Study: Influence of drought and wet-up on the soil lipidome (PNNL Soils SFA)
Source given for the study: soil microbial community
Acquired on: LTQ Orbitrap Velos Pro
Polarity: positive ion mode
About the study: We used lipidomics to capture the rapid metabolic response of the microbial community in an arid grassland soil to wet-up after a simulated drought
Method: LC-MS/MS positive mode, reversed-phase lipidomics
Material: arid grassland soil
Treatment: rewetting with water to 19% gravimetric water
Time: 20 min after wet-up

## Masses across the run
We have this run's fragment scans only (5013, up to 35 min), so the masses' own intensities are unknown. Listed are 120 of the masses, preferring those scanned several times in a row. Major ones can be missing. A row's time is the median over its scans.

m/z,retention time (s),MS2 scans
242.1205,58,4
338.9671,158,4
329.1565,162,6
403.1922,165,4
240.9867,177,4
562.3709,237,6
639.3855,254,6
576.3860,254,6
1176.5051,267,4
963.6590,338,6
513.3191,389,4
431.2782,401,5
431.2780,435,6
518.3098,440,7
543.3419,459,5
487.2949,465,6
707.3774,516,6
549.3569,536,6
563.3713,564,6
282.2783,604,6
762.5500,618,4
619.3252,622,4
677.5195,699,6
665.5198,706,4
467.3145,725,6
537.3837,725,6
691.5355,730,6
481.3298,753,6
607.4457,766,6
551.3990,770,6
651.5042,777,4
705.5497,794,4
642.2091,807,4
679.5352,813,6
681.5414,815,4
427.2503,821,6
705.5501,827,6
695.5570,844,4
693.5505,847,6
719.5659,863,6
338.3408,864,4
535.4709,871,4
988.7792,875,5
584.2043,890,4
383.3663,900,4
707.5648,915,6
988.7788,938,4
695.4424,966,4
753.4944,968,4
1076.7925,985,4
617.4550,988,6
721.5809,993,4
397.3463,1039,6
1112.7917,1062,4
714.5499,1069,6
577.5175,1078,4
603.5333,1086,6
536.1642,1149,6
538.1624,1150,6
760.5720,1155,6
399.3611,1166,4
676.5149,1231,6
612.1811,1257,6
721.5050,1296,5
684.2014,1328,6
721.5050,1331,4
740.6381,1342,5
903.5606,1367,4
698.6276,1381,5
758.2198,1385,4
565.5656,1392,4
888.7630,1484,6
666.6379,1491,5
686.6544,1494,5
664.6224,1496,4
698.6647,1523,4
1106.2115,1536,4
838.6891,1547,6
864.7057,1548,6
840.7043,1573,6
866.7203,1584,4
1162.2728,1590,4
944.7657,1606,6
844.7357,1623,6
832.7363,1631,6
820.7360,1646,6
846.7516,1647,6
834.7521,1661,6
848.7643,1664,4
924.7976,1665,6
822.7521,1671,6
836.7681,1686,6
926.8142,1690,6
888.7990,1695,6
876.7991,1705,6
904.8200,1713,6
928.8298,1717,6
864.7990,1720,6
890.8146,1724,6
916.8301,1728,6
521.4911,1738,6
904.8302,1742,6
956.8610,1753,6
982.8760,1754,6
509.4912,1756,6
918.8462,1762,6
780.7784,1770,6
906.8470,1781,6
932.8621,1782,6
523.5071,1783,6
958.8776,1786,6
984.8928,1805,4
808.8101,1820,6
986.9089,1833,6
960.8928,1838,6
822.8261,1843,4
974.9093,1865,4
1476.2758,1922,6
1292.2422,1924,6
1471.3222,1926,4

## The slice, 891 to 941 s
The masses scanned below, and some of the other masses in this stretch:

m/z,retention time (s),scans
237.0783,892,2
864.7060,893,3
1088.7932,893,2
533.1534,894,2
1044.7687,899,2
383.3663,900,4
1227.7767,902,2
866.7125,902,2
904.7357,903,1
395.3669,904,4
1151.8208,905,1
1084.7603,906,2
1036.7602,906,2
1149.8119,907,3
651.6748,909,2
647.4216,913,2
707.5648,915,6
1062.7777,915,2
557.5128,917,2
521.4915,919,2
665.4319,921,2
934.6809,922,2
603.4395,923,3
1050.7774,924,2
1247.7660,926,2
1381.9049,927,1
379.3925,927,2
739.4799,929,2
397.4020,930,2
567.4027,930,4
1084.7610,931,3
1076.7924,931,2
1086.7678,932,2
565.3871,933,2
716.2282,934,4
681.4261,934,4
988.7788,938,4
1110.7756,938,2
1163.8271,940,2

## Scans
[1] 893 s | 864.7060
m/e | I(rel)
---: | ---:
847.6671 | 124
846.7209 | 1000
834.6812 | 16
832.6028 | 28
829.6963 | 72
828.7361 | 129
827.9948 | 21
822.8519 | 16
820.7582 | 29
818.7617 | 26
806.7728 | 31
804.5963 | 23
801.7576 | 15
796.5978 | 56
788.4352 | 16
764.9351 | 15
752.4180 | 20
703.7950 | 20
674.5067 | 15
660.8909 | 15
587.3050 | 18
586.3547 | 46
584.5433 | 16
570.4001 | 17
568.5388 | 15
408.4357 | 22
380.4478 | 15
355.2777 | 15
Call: Best ion formula, uncertain: C55H94NO6+. Some main peaks are unassigned, so the spectrum may be mixed.

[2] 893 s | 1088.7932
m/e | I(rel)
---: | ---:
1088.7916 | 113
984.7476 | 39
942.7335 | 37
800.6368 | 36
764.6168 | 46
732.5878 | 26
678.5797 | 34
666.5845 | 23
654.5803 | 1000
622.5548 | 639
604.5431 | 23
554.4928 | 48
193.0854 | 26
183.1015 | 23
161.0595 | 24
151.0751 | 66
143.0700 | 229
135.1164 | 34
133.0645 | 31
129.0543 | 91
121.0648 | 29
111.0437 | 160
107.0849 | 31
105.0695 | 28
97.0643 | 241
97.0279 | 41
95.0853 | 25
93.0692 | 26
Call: Fragments with one fitting formula: 143.0700 C7H11O3+, 129.0543 C6H9O3+, 111.0437 C6H7O2+.

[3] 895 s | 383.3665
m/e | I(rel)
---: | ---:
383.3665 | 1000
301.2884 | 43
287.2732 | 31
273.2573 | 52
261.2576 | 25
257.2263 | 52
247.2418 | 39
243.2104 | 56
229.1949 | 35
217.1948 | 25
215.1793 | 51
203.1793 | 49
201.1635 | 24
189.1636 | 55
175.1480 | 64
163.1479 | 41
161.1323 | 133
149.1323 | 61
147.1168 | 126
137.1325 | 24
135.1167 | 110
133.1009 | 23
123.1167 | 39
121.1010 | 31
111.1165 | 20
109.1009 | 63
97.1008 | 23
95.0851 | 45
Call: The ion is C28H47+. Estimated probability 1.00. Class: Steroids and steroid derivatives.
Fragment ions:
m/z 383.3665 precursor
m/z 301.2884 C22H37+ loss of C6H10
m/z 287.2732 C21H35+ loss of C7H12
m/z 273.2573 C20H33+
m/z 261.2576 C19H33+
m/z 257.2263 C19H29+
m/z 247.2418 C18H31+
m/z 243.2104 C18H27+
m/z 229.1949 C17H25+
m/z 217.1948 C16H25+
m/z 215.1793 C16H23+
m/z 203.1793 C15H23+
m/z 201.1635 C15H21+
m/z 189.1636 C14H21+
m/z 175.1480 C13H19+
m/z 163.1479 C12H19+
m/z 161.1323 C12H17+
m/z 149.1323 C11H17+
m/z 147.1168 C11H15+
m/z 137.1325 C10H17+
m/z 135.1167 C10H15+
m/z 133.1009 C10H13+
m/z 123.1167 C9H15+
m/z 121.1010 C9H13+
m/z 111.1165 C8H15+
m/z 109.1009 C8H13+
m/z 97.1008 C7H13+
m/z 95.0851 C7H11+

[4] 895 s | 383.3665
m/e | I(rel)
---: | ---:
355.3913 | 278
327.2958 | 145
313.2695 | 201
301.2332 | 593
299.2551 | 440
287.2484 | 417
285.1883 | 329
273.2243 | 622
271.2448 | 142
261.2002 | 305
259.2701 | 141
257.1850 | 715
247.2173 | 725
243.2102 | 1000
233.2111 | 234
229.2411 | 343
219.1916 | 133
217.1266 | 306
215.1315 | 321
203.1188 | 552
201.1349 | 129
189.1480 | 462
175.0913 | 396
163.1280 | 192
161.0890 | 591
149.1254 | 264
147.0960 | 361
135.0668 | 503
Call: Best ion formula, uncertain: C28H47+. Some main peaks are unassigned, so the spectrum may be mixed.

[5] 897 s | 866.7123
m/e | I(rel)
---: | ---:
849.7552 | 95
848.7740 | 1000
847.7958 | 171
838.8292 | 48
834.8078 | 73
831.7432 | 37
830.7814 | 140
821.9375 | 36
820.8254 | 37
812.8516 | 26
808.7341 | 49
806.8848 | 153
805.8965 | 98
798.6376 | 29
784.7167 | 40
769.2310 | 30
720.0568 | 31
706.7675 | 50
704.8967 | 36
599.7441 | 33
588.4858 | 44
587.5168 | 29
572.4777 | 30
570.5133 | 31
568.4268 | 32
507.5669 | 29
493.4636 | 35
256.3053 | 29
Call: Best ion formula, uncertain: C55H94NO6+. The selected precursor is its M+2 isotope peak.

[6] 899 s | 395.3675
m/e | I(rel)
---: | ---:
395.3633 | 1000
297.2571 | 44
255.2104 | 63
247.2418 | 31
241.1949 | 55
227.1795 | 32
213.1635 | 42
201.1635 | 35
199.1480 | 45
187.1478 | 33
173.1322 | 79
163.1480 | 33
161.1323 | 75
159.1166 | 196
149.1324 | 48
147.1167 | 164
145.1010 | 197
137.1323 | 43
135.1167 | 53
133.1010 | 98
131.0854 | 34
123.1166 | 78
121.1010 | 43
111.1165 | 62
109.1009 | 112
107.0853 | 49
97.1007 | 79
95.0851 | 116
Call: Candidate ion formulas, none certain: C29H47+, score 0.61. Under C29H47+: assigned ions: 297.2571 C22H33+, 255.2104 C19H27+, 247.2418 C18H31+, 241.1949 C18H25+, 227.1795 C17H23+, 213.1635 C16H21+, 201.1635 C15H21+, 199.1480 C15H19+, 187.1478 C14H19+, 173.1322 C13H17+, 163.1480 C12H19+, 161.1323 C12H17+, 159.1166 C12H15+, 149.1324 C11H17+, 147.1167 C11H15+, 145.1010 C11H13+, 137.1323 C10H17+, 135.1167 C10H15+, 133.1010 C10H13+, 131.0854 C10H11+, 123.1166 C9H15+, 121.1010 C9H13+, 111.1165 C8H15+, 109.1009 C8H13+, 107.0853 C8H11+, 97.1007 C7H13+, 95.0851 C7H11+.

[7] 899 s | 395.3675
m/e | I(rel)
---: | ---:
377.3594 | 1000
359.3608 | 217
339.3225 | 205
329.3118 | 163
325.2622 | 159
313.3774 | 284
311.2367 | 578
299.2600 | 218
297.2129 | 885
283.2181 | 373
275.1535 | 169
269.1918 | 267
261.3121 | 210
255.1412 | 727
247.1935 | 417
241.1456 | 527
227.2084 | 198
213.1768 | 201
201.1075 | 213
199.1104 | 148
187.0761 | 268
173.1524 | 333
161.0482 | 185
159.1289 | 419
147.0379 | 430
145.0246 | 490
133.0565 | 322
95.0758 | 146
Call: Best ion formula, uncertain: C29H47+. This scan alone may not settle the call. Some main peaks are unassigned, so the spectrum may be mixed.

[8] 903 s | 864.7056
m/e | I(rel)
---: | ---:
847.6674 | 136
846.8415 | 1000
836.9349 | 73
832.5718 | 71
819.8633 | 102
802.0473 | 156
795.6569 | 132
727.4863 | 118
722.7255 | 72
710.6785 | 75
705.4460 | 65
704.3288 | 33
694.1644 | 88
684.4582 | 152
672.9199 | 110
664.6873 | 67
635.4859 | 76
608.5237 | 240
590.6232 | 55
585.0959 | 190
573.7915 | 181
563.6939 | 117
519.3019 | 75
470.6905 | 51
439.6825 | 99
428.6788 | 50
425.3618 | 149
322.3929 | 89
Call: Best ion formula, uncertain: C55H94NO6+. Some main peaks are unassigned, so the spectrum may be mixed.

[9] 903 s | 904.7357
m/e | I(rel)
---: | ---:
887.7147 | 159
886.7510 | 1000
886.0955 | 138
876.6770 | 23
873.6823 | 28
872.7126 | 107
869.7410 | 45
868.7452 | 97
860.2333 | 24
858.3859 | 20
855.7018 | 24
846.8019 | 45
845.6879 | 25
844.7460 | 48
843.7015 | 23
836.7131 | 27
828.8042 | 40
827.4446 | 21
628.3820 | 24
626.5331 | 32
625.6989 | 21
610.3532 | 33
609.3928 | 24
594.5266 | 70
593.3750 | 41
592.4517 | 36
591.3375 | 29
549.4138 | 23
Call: Best ion formula, uncertain: C58H98NO6+.

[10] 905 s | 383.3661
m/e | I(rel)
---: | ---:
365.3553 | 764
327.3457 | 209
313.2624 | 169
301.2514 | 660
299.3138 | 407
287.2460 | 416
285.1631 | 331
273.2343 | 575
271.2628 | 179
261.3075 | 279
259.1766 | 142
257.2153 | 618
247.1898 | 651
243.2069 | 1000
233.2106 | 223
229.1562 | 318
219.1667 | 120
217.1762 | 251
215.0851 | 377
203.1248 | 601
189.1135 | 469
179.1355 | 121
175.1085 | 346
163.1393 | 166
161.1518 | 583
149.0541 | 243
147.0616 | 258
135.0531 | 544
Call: The ion is C28H47+. This scan alone may not settle the call. Some main peaks are unassigned, so the spectrum may be mixed.

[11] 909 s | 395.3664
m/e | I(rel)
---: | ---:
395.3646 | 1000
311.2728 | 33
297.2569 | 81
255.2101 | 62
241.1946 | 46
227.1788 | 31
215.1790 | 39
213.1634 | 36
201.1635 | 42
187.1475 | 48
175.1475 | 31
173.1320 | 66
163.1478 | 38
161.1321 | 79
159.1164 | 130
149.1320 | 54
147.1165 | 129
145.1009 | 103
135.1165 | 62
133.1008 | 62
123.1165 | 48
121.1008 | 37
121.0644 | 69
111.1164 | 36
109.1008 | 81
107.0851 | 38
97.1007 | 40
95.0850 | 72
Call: Best ion formula, uncertain: C29H47+. Estimated probability 0.88. Class: Steroids and steroid derivatives.
Fragment ions:
m/z 395.3646 precursor
m/z 311.2728 C23H35+ loss of C6H12
m/z 297.2569 C22H33+ loss of C7H14
m/z 255.2101 C19H27+
m/z 241.1946 C18H25+
m/z 227.1788 C17H23+
m/z 215.1790 C16H23+
m/z 213.1634 C16H21+
m/z 201.1635 C15H21+
m/z 187.1475 C14H19+
m/z 175.1475 C13H19+
m/z 173.1320 C13H17+
m/z 163.1478 C12H19+
m/z 161.1321 C12H17+
m/z 159.1164 C12H15+
m/z 149.1320 C11H17+
m/z 147.1165 C11H15+
m/z 145.1009 C11H13+
m/z 135.1165 C10H15+
m/z 133.1008 C10H13+
m/z 123.1165 C9H15+
m/z 121.1008 C9H13+
m/z 111.1164 C8H15+
m/z 109.1008 C8H13+
m/z 107.0851 C8H11+
m/z 97.1007 C7H13+
m/z 95.0850 C7H11+
Possible structures (probability):
Ikshusterol, CCC(CCC(C)C1CCC2C3C(O)C=C4CC(O)CCC4(C)C3CCC12C)C(C)C as [M+H-2H2O]+, p=0.19
Stigmast-4-ene-3,6-diol, CCC(CCC(C)C1CCC2C3CC(O)C4=CC(O)CCC4(C)C3CCC12C)C(C)C as [M+H-2H2O]+, p=0.04
CCC(CCC(C)C1CCC2C3C=CC4=CC=CCC4(C)C3CCC12C)C(C)C as [M+H]+, p=0.04
not listed, p=0.73

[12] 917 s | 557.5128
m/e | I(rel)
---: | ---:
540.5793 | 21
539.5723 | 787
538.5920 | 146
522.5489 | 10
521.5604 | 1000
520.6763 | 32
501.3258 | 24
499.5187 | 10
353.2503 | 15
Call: Best ion formula, uncertain: C34H69O5+. This scan alone may not settle the call. Some main peaks are unassigned, so the spectrum may be mixed.

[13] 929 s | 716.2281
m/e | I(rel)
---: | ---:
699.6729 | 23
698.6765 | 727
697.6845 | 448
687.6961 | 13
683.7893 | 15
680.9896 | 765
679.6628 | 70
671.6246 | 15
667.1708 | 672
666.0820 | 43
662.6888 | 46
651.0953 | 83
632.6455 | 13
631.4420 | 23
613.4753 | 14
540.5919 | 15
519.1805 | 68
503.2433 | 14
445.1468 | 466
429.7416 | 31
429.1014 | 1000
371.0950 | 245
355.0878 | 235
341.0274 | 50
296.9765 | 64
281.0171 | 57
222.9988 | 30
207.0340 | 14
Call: Reads as siloxane background ion. This scan alone may not settle the call. Estimated probability 0.93.

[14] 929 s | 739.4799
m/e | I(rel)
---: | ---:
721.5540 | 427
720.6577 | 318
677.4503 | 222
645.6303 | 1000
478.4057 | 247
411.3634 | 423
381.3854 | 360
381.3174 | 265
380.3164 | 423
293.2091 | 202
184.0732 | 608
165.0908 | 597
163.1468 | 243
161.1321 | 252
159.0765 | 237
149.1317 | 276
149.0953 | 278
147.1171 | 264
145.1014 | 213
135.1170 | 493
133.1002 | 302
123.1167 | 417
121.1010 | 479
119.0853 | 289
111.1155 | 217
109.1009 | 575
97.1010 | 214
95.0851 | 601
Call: Fragments with one fitting formula: 161.1321 C12H17+, 159.0765 C6H11N2O3+, 149.1317 C11H17+, 147.1171 C11H15+, 145.1014 C11H13+, 135.1170 C10H15+, 133.1002 C10H13+, 123.1167 C9H15+, 121.1010 C9H13+, 119.0853 C9H11+, 109.1009 C8H13+, 97.1010 C7H13+, 95.0851 C7H11+.

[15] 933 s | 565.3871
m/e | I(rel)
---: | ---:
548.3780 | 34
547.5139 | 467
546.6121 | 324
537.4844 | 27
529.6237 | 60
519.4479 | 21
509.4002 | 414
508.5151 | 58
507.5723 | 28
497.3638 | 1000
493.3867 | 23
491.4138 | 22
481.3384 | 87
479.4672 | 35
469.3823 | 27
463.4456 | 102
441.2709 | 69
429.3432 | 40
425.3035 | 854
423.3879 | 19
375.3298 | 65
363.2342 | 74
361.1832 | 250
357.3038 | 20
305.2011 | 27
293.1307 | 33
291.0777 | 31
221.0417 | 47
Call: Best ion formula, uncertain: C36H53O5+. This scan alone may not settle the call.

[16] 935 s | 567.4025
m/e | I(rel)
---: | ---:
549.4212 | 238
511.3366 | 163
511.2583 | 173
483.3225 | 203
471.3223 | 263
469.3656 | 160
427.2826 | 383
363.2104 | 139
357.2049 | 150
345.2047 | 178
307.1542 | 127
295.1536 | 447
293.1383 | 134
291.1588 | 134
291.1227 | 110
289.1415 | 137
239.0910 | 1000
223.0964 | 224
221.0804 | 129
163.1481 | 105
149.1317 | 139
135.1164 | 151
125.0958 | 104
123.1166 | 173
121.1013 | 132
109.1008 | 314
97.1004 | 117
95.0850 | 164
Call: Candidate ion formulas, none certain: C36H55O5+, score 0.76. Under C36H55O5+: assigned product ions: 483.3225 C34H43O2+, 471.3223 C33H43O2+, 469.3656 C31H49O3+, 427.2826 C27H39O4+, 357.2049 C22H29O4+, 345.2047 C21H29O4+, 307.1542 C17H23O5+, 295.1536 C16H23O5+, 293.1383 C16H21O5+, 291.1588 C17H23O4+, 291.1227 C16H19O5+, 289.1415 C17H21O4+, 239.0910 C12H15O5+, 223.0964 C12H15O4+, 221.0804 C12H13O4+, 163.1481 C12H19+, 149.1317 C11H17+, 135.1164 C10H15+, 125.0958 C8H13O+, 123.1166 C9H15+, 121.1013 C9H13+, 109.1008 C8H13+, 97.1004 C7H13+, 95.0850 C7H11+.

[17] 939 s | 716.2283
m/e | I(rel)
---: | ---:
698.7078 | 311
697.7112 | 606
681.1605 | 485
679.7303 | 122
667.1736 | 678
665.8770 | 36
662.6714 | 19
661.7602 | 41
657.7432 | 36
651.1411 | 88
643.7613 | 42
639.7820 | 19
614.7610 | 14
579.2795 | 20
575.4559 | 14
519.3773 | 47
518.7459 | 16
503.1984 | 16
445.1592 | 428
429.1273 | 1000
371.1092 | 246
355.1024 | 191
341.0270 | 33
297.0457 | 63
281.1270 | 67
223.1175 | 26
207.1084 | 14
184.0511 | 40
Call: Reads as siloxane background ion. This scan alone may not settle the call. Estimated probability 0.93.

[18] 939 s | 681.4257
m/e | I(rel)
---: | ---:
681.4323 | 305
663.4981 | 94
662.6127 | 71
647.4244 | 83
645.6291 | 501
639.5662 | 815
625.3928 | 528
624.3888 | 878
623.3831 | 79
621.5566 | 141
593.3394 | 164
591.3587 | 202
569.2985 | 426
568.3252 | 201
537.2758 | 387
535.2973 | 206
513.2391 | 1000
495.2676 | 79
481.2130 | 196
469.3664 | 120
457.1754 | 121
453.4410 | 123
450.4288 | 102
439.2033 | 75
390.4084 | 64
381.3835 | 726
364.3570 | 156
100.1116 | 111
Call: Fragments with one fitting formula: 100.1116 C6H14N+.

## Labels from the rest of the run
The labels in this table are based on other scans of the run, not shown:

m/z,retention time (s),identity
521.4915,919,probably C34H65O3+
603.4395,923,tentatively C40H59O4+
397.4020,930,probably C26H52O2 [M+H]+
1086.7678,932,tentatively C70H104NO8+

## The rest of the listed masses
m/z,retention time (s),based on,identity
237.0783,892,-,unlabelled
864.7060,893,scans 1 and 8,tentatively C55H94NO6+ (the spectrum may be mixed)
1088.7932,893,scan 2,unlabelled
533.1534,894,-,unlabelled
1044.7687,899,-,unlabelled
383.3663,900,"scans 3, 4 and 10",C28H47+
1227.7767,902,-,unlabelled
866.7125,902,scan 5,perhaps an isotope peak of C55H94NO6+
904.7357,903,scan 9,tentatively C58H98NO6+
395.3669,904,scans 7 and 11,tentatively C29H47+ (the spectrum may be mixed)
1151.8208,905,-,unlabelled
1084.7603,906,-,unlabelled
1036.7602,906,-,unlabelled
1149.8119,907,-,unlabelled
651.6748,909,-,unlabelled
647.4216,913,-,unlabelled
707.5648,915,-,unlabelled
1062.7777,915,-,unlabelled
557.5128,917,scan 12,tentatively C34H69O5+ (the spectrum may be mixed)
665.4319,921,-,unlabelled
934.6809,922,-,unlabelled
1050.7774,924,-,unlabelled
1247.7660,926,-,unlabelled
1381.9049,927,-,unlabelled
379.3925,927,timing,probably [M+H-H2O]+ of the molecule that gives 397.4020 (C26H52O2)
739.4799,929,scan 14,unlabelled
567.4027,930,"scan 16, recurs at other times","unlabelled (perhaps background, or a peak's tail)"
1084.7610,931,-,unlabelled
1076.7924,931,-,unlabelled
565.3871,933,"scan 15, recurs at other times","tentatively C36H53O5+ (perhaps background, or a peak's tail)"
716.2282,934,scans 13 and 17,probably a siloxane background ion
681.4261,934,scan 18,unlabelled
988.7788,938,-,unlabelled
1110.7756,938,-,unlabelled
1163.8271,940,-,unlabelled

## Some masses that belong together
- At 930 s, 2 masses probably come from one molecule, C26H52O2: 397.4020 [M+H]+ and 379.3925 [M+H-H2O]+.